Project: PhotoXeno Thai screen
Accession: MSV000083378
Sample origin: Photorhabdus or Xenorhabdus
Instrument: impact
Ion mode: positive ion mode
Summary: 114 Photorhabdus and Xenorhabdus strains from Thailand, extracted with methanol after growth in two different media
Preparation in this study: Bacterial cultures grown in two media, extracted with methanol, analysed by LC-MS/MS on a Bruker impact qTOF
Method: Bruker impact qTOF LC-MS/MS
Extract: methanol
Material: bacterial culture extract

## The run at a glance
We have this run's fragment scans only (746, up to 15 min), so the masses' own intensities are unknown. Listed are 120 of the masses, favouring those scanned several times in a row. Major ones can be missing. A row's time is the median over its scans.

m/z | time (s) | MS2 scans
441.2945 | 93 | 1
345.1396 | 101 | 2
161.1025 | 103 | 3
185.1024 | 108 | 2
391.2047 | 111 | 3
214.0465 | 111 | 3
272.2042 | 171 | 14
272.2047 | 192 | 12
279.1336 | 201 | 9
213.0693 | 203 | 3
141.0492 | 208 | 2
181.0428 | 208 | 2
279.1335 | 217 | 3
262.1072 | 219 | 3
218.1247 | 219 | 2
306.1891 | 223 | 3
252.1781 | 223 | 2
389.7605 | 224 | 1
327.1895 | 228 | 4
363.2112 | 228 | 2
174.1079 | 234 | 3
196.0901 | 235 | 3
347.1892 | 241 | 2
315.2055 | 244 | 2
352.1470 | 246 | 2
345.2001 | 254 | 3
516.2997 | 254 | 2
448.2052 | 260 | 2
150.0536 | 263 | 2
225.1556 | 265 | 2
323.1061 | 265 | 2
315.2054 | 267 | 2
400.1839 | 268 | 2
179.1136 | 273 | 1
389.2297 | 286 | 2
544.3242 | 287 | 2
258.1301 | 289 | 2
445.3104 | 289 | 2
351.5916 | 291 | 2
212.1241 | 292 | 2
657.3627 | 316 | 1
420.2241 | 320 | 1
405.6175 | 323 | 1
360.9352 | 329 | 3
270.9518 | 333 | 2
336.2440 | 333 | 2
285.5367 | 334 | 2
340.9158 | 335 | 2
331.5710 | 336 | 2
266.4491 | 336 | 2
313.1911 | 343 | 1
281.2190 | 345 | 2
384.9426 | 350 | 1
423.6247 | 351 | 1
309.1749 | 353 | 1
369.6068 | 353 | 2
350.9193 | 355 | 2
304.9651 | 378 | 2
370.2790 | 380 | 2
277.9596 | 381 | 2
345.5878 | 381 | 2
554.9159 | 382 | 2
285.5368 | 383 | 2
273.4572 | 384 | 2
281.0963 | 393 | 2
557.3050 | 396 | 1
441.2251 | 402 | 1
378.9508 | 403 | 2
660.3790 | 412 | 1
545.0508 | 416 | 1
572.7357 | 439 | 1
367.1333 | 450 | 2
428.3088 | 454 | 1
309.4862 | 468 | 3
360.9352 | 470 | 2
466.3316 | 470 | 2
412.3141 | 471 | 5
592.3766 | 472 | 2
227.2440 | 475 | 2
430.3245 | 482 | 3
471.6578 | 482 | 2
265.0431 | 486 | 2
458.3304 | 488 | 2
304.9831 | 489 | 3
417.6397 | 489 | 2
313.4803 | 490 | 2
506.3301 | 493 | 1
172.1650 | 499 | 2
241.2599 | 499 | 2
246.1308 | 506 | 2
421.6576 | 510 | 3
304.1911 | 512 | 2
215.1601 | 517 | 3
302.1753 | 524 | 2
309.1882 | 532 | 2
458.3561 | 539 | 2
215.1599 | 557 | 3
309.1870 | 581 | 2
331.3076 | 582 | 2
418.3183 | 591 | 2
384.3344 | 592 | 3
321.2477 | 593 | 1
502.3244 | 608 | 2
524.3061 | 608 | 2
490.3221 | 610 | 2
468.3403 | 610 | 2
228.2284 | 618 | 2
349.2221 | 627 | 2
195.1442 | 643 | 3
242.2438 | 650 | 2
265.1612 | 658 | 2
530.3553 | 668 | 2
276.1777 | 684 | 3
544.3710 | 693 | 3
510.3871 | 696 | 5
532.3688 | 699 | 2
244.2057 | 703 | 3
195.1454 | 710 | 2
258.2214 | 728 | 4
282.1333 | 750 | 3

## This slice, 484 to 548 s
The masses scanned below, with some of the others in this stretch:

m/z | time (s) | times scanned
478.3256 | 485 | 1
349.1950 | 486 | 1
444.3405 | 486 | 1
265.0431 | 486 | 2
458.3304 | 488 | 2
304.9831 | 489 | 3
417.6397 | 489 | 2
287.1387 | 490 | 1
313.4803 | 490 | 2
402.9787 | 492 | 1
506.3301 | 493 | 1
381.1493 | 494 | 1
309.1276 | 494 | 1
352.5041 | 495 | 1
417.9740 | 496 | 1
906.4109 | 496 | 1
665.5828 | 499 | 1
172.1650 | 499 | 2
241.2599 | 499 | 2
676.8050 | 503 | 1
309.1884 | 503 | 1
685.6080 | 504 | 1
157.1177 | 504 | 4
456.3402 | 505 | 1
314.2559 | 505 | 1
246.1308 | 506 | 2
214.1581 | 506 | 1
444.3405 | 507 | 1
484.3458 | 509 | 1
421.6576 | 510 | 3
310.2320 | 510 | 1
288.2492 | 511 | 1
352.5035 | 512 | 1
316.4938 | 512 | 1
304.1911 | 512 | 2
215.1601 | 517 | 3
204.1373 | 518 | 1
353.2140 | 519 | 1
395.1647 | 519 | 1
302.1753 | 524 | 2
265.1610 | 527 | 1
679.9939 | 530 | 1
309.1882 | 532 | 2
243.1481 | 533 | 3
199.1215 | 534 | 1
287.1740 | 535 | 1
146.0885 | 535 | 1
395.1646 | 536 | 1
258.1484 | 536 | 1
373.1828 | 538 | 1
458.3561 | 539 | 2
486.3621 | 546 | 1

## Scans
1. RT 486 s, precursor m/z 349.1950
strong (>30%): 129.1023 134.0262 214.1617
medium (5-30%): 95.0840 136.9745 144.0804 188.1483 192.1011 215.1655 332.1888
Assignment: No confident match or formula.

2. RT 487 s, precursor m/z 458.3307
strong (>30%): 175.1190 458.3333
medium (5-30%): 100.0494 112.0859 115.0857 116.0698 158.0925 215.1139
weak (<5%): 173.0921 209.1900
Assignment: Likely formula C22H43N5O5 ([M+H]+, ion C22H44N5O5+). Likely class: Carboxylic acids and derivatives.
Peaks: m/z 458.3333 C22H44N5O5+ precursor; m/z 215.1139 C8H15N4O3+; m/z 209.1900 C14H25O+; m/z 175.1190 C6H15N4O2+; m/z 173.0921 C7H13N2O3+; m/z 158.0925 C6H12N3O2+; m/z 116.0698 C5H10NO2+; m/z 115.0857 C5H11N2O+; m/z 112.0859 C5H10N3+; m/z 100.0494 C3H6N3O+
Ranked candidates for C22H43N5O5 [M+H]+: 12% CCCCCCCCCCCC(O)CC(=O)NCC(=O)NC(CCCNC(=N)N)C(=O)O (in silico); 3% CCCCCCCCCCCC(O)CC(=O)NC(=N)NCC(=O)NC(CCCN)C(=O)O (in silico); 85% none of these

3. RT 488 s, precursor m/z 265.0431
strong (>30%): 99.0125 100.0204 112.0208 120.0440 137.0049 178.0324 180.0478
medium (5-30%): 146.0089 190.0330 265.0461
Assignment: Likely formula C12H12N2OS2 ([M+H]+, ion C12H13N2OS2+).
Peaks: m/z 265.0461 C12H13N2OS2+ precursor; m/z 180.0478 C9H10NOS+ (loss of C3H3NS); m/z 146.0089 C5H8NS2+; m/z 137.0049 C7H5OS+; m/z 120.0440 C7H6NO+; m/z 112.0208 C5H6NS+; m/z 100.0204 C4H6NS+
Ranked candidates for C12H12N2OS2 [M+H]+: 15% Oc1ccccc1C1=NC(C2N=CCS2)CS1 (in silico); 85% none of these

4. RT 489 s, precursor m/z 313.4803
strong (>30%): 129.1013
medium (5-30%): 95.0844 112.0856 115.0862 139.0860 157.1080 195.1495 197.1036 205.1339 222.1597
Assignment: Unassigned.

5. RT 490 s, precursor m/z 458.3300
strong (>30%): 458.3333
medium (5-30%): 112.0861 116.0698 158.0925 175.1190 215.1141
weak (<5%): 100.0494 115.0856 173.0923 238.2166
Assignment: Likely formula C22H43N5O5 ([M+H]+, ion C22H44N5O5+). Likely class: Carboxylic acids and derivatives.
Peaks: m/z 458.3333 C22H44N5O5+ precursor; m/z 238.2166 C15H28NO+; m/z 175.1190 C6H15N4O2+; m/z 173.0923 C7H13N2O3+; m/z 158.0925 C6H12N3O2+; m/z 116.0698 C5H10NO2+; m/z 115.0856 C5H11N2O+; m/z 112.0861 C5H10N3+; m/z 100.0494 C3H6N3O+
Ranked candidates for C22H43N5O5 [M+H]+: 12% CCCCCCCCCCCC(O)CC(=O)NCC(=O)NC(CCCNC(=N)N)C(=O)O (in silico); 3% CCCCCCCCCCCC(O)CC(=O)NC(=N)NCC(=O)NC(CCCN)C(=O)O (in silico); 85% none of these

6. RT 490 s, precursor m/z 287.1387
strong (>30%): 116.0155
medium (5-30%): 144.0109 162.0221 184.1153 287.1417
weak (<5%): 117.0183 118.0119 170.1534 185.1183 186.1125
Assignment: Tentative formulas, best first: C13H23N2O3S+, score 0.18.

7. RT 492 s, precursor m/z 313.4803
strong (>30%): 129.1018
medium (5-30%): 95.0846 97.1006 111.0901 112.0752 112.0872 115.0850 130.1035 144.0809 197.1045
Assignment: Small ions: 97.1006 C7H13+.

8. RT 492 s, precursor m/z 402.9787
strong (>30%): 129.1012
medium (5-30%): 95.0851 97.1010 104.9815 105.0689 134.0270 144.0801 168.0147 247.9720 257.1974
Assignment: Small ions: 97.1010 C7H13+.

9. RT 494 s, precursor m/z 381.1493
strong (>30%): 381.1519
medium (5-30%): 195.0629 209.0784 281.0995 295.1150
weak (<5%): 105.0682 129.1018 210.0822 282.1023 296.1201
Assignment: Likely formula C17H26O8 ([M+Na]+, ion C17H26NaO8+).
Ranked candidates for C17H26O8 [M+Na]+: 15% CC1CCC(=O)OC(C)CC(=O)OC(C)CC(=O)OC(C)CC(=O)O1 (in silico); 5% CCC1CC(=O)OC(C)CC(=O)OC(C)CC(=O)OC(C)CC(=O)O1 (in silico); 80% none of these

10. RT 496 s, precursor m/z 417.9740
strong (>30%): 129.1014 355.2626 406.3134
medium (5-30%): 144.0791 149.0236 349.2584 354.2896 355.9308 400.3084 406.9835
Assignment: Unassigned.

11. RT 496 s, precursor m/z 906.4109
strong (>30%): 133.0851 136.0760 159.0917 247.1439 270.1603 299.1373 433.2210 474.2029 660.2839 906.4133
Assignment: Likely formula C52H55N7O8 ([M+H]+, ion C52H56N7O8+). Likely class: Carboxylic acids and derivatives.
Peaks: m/z 906.4133 C52H56N7O8+ precursor; m/z 299.1373 C17H19N2O3+; m/z 270.1603 C16H20N3O+; m/z 159.0917 C10H11N2+; m/z 136.0760 C8H10NO+

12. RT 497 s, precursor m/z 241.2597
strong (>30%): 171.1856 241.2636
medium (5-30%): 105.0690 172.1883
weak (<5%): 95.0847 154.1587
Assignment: Tentative formulas, best first: C15H33N2+, score 0.17.

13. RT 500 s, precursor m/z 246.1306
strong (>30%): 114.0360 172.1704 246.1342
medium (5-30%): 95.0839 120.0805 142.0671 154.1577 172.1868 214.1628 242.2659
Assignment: Small ions: 120.0805 C8H10N+. Commonly read as 120.0805 (phenylalanine immonium), though other structures fit.

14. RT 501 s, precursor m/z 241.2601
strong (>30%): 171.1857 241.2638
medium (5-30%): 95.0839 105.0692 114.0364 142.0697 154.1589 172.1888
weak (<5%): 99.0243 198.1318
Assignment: Tentative formulas, best first: C15H33N2+, score 0.16.

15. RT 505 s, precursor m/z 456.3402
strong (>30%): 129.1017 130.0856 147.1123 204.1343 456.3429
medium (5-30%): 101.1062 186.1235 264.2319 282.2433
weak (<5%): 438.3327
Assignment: Likely formula C24H45N3O5 ([M+H]+, ion C24H46N3O5+). Likely class: Carboxylic acids and derivatives.
Peaks: m/z 456.3429 C24H46N3O5+ precursor; m/z 438.3327 C24H44N3O4+ (loss of H2O); m/z 282.2433 C17H32NO2+; m/z 264.2319 C17H30NO+; m/z 204.1343 C8H18N3O3+; m/z 186.1235 C8H16N3O2+; m/z 147.1123 C6H15N2O2+; m/z 130.0856 C6H12NO2+; m/z 101.1062 C5H13N2+
Ranked candidates for C24H45N3O5 [M+H]+: 17% CCCCCCC=CCCCCCC(O)CC(=O)NCC(=O)NC(CCCCN)C(=O)O (in silico); 83% none of these

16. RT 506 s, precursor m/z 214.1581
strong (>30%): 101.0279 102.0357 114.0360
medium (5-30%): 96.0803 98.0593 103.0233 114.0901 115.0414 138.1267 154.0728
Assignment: No annotation.

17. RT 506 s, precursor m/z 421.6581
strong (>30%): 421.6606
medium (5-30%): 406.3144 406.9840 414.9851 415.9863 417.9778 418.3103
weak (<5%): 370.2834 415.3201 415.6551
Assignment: Unassigned.

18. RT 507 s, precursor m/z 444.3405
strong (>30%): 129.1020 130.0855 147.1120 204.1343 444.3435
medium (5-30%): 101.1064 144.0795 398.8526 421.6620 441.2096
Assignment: Likely formula C23H45N3O5 ([M+H]+, ion C23H46N3O5+).
Peaks: m/z 444.3435 C23H46N3O5+ precursor; m/z 204.1343 C8H18N3O3+; m/z 147.1120 C6H15N2O2+; m/z 130.0855 C6H12NO2+; m/z 101.1064 C5H13N2+
Ranked candidates for C23H45N3O5 [M+H]+: 22% CCCCCCCCCCCCC(O)CC(=O)NCC(=O)NC(CCCCN)C(=O)O (in silico); 78% none of these

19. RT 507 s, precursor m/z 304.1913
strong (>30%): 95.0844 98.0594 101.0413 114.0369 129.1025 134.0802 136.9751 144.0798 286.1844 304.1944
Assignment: Tentative formulas, best first: C15H30NO3S+, score 0.68. The first would be C15H29NO3S as [M+H]+. Under C15H30NO3S+: assigned ions: 286.1844 C15H28NO2S+, 134.0802 C5H12NO3+, 114.0369 C5H8NS+, 101.0413 C5H9S+, 98.0594 C5H8NO+, 95.0844 C7H11+.

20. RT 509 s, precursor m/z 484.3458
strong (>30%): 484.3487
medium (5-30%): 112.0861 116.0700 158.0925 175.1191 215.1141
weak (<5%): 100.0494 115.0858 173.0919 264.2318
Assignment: Small ions: 116.0700 C5H10NO2+, 115.0858 C5H11N2O+. Tentative formulas, best first: C24H46N5O5+, score 0.28; C29H46N3O3+, score 0.10. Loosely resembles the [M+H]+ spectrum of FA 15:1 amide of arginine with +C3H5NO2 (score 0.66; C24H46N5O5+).

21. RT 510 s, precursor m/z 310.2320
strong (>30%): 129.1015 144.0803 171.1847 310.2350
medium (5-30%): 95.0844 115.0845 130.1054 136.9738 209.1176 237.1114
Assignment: Small ions: 171.1847 C10H23N2+.

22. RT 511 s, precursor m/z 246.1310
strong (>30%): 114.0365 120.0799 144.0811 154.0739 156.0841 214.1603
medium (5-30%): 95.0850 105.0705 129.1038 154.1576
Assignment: Tentative formulas, best first: C15H20NS+, score 0.48.

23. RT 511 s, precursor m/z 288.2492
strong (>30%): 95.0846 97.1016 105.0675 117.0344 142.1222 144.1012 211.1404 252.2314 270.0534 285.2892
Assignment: Small ions: 97.1016 C7H13+.

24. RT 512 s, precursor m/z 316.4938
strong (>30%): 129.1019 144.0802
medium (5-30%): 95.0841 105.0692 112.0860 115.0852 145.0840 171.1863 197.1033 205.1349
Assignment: Small ions: 115.0852 C5H11N2O+.

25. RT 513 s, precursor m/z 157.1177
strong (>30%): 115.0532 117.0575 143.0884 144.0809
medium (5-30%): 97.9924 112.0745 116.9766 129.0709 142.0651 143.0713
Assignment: Unassigned.

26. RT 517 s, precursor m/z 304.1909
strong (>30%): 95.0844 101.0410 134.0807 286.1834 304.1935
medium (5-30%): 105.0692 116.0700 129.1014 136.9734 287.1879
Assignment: Tentative formulas, best first: C15H30NO3S+, score 0.81. The first would be C15H29NO3S as [M+H]+. Under C15H30NO3S+: fragments: 286.1834 C15H28NO2S+, 134.0807 C5H12NO3+, 116.0700 C5H10NO2+, 105.0692 C8H9+, 101.0410 C5H9S+, 95.0844 C7H11+.

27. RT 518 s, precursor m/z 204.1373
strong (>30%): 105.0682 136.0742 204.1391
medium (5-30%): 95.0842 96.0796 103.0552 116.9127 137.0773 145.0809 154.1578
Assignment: Likely formula C13H17NO ([M+H]+, ion C13H18NO+).
Peaks: m/z 204.1391 C13H18NO+ precursor; m/z 136.0742 C8H10NO+ (loss of C5H8); m/z 105.0682 C8H9+ (loss of C5H9NO); m/z 103.0552 C8H7+; m/z 96.0796 C6H10N+; m/z 95.0842 C7H11+

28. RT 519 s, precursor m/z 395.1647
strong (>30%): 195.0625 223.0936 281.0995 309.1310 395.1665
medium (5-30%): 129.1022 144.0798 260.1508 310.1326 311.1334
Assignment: Likely formula C18H28O8 ([M+Na]+, ion C18H28NaO8+).
Ranked candidates for C18H28O8 [M+Na]+: 15% CC1CCCC(=O)OC(C)CC(=O)OC(C)CC(=O)OC(C)CC(=O)O1 (in silico); 85% none of these

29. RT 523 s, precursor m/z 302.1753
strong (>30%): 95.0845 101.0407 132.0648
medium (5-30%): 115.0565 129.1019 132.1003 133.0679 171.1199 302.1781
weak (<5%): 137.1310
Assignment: Tentative formulas, best first: C15H28NO3S+, score 0.44.

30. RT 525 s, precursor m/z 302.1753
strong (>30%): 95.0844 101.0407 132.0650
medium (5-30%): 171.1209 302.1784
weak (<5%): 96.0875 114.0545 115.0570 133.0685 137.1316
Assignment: Tentative formulas, best first: C15H28NO3S+, score 0.70. The first would be C15H27NO3S as [M+H]+. Under C15H28NO3S+: assigned ions: 171.1209 C10H19S+, 132.0650 C5H10NO3+, 115.0570 C6H11S+, 101.0407 C5H9S+, 95.0844 C7H11+.

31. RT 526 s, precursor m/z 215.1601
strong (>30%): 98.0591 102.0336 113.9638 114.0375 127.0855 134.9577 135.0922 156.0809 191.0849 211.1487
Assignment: Not annotated.

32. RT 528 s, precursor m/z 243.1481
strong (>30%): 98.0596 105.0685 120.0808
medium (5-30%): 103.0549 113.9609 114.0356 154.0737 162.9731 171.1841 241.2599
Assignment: Ion formula probably C15H19N2O+.
Peaks: m/z 120.0808 C8H10N+; m/z 105.0685 C8H9+; m/z 103.0549 C8H7+; m/z 98.0596 C5H8NO+

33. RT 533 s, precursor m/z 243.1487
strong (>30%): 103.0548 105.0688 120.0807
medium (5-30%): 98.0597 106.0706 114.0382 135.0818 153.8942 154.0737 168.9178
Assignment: Ion formula probably C15H19N2O+. A better scan would help confirm this.

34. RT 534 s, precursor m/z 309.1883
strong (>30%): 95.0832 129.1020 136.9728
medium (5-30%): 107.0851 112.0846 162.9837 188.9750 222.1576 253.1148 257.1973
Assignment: Not annotated.

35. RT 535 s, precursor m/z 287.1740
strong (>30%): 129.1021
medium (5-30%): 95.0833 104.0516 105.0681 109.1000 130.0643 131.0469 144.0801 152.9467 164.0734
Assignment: Ion formula probably C17H23N2O2+.
Peaks: m/z 131.0469 C9H7O+; m/z 130.0643 C9H8N+; m/z 109.1000 C8H13+; m/z 105.0681 C8H9+; m/z 95.0833 C7H11+

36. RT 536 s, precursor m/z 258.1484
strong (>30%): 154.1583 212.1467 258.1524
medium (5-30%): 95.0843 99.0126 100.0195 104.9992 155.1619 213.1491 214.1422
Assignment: Small ions: 154.1583 C10H20N+. Tentative formulas, best first: C13H24NO2S+, score 0.41.

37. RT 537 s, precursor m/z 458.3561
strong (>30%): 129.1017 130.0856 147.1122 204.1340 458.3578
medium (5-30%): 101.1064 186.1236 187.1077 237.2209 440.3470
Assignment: Likely formula C24H47N3O5 ([M+H]+, ion C24H48N3O5+).
Peaks: m/z 458.3578 C24H48N3O5+ precursor; m/z 440.3470 C24H46N3O4+ (loss of H2O); m/z 237.2209 C16H29O+; m/z 204.1340 C8H18N3O3+; m/z 187.1077 C8H15N2O3+; m/z 186.1236 C8H16N3O2+; m/z 147.1122 C6H15N2O2+; m/z 130.0856 C6H12NO2+; m/z 101.1064 C5H13N2+
Ranked candidates for C24H47N3O5 [M+H]+: 20% CCCCCCCCCCCCCC(O)CC(=O)NCC(=O)NC(CCCCN)C(=O)O (in silico); 80% none of these

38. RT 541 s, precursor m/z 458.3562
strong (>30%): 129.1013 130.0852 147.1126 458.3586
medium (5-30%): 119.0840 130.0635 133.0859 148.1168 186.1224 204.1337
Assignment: Likely formula C24H47N3O5 ([M+H]+, ion C24H48N3O5+).
Peaks: m/z 458.3586 C24H48N3O5+ precursor; m/z 204.1337 C8H18N3O3+; m/z 186.1224 C8H16N3O2+; m/z 147.1126 C6H15N2O2+; m/z 130.0852 C6H12NO2+; m/z 130.0635 C9H8N+; m/z 119.0840 C9H11+
Ranked candidates for C24H47N3O5 [M+H]+: 20% CCCCCCCCCCCCCC(O)CC(=O)NCC(=O)NC(CCCCN)C(=O)O (in silico); 80% none of these

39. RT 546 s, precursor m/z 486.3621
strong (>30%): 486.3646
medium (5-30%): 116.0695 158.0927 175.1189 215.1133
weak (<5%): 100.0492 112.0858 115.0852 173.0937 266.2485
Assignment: Small ions: 116.0695 C5H10NO2+, 115.0852 C5H11N2O+. Tentative formulas, best first: C24H48N5O5+, score 0.26. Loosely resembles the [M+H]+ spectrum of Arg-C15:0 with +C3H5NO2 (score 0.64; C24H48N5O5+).

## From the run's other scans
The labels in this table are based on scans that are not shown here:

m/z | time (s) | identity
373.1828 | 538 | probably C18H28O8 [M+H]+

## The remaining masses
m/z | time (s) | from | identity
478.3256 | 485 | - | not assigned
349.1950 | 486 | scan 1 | not assigned
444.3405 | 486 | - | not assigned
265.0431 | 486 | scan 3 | probably C12H12N2OS2 [M+H]+
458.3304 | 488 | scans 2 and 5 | probably C22H43N5O5 [M+H]+
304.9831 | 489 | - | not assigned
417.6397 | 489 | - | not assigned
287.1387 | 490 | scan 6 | not assigned
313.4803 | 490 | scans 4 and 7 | not assigned
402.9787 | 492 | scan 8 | not assigned
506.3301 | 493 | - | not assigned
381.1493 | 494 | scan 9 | probably C17H26O8 [M+Na]+
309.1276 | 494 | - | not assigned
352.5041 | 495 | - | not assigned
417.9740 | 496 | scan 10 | not assigned
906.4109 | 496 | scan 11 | probably C52H55N7O8 [M+H]+
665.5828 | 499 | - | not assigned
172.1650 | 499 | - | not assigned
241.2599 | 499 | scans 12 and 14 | not assigned
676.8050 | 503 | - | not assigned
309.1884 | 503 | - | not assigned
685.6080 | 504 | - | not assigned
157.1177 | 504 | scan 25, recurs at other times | not assigned (perhaps background, or a peak's tail)
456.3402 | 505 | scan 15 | probably C24H45N3O5 [M+H]+
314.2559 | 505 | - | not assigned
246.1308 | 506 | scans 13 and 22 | not assigned
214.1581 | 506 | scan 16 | not assigned
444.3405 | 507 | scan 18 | probably C23H45N3O5 [M+H]+
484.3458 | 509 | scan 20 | not assigned
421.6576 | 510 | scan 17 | not assigned
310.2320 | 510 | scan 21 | not assigned
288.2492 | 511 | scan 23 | not assigned
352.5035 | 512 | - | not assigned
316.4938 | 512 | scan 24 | not assigned
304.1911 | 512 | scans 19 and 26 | not assigned
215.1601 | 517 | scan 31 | not assigned
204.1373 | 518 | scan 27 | probably C13H17NO [M+H]+
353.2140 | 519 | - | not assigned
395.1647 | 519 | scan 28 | probably C18H28O8 [M+Na]+
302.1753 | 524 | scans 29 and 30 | not assigned
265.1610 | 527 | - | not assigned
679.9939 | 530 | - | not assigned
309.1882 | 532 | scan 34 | not assigned
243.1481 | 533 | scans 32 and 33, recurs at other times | tentatively C15H19N2O+ (perhaps background, or a peak's tail)
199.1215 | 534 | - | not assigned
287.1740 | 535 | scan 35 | tentatively C17H23N2O2+
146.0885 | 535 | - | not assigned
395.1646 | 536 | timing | probably [M+Na]+ of the molecule that gives 373.1828 (C18H28O8)
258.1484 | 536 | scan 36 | not assigned
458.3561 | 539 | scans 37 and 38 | probably C24H47N3O5 [M+H]+
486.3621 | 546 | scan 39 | not assigned

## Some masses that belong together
- At 538 s, 2 masses probably come from one molecule, C18H28O8: 373.1828 [M+H]+ and 395.1646 [M+Na]+.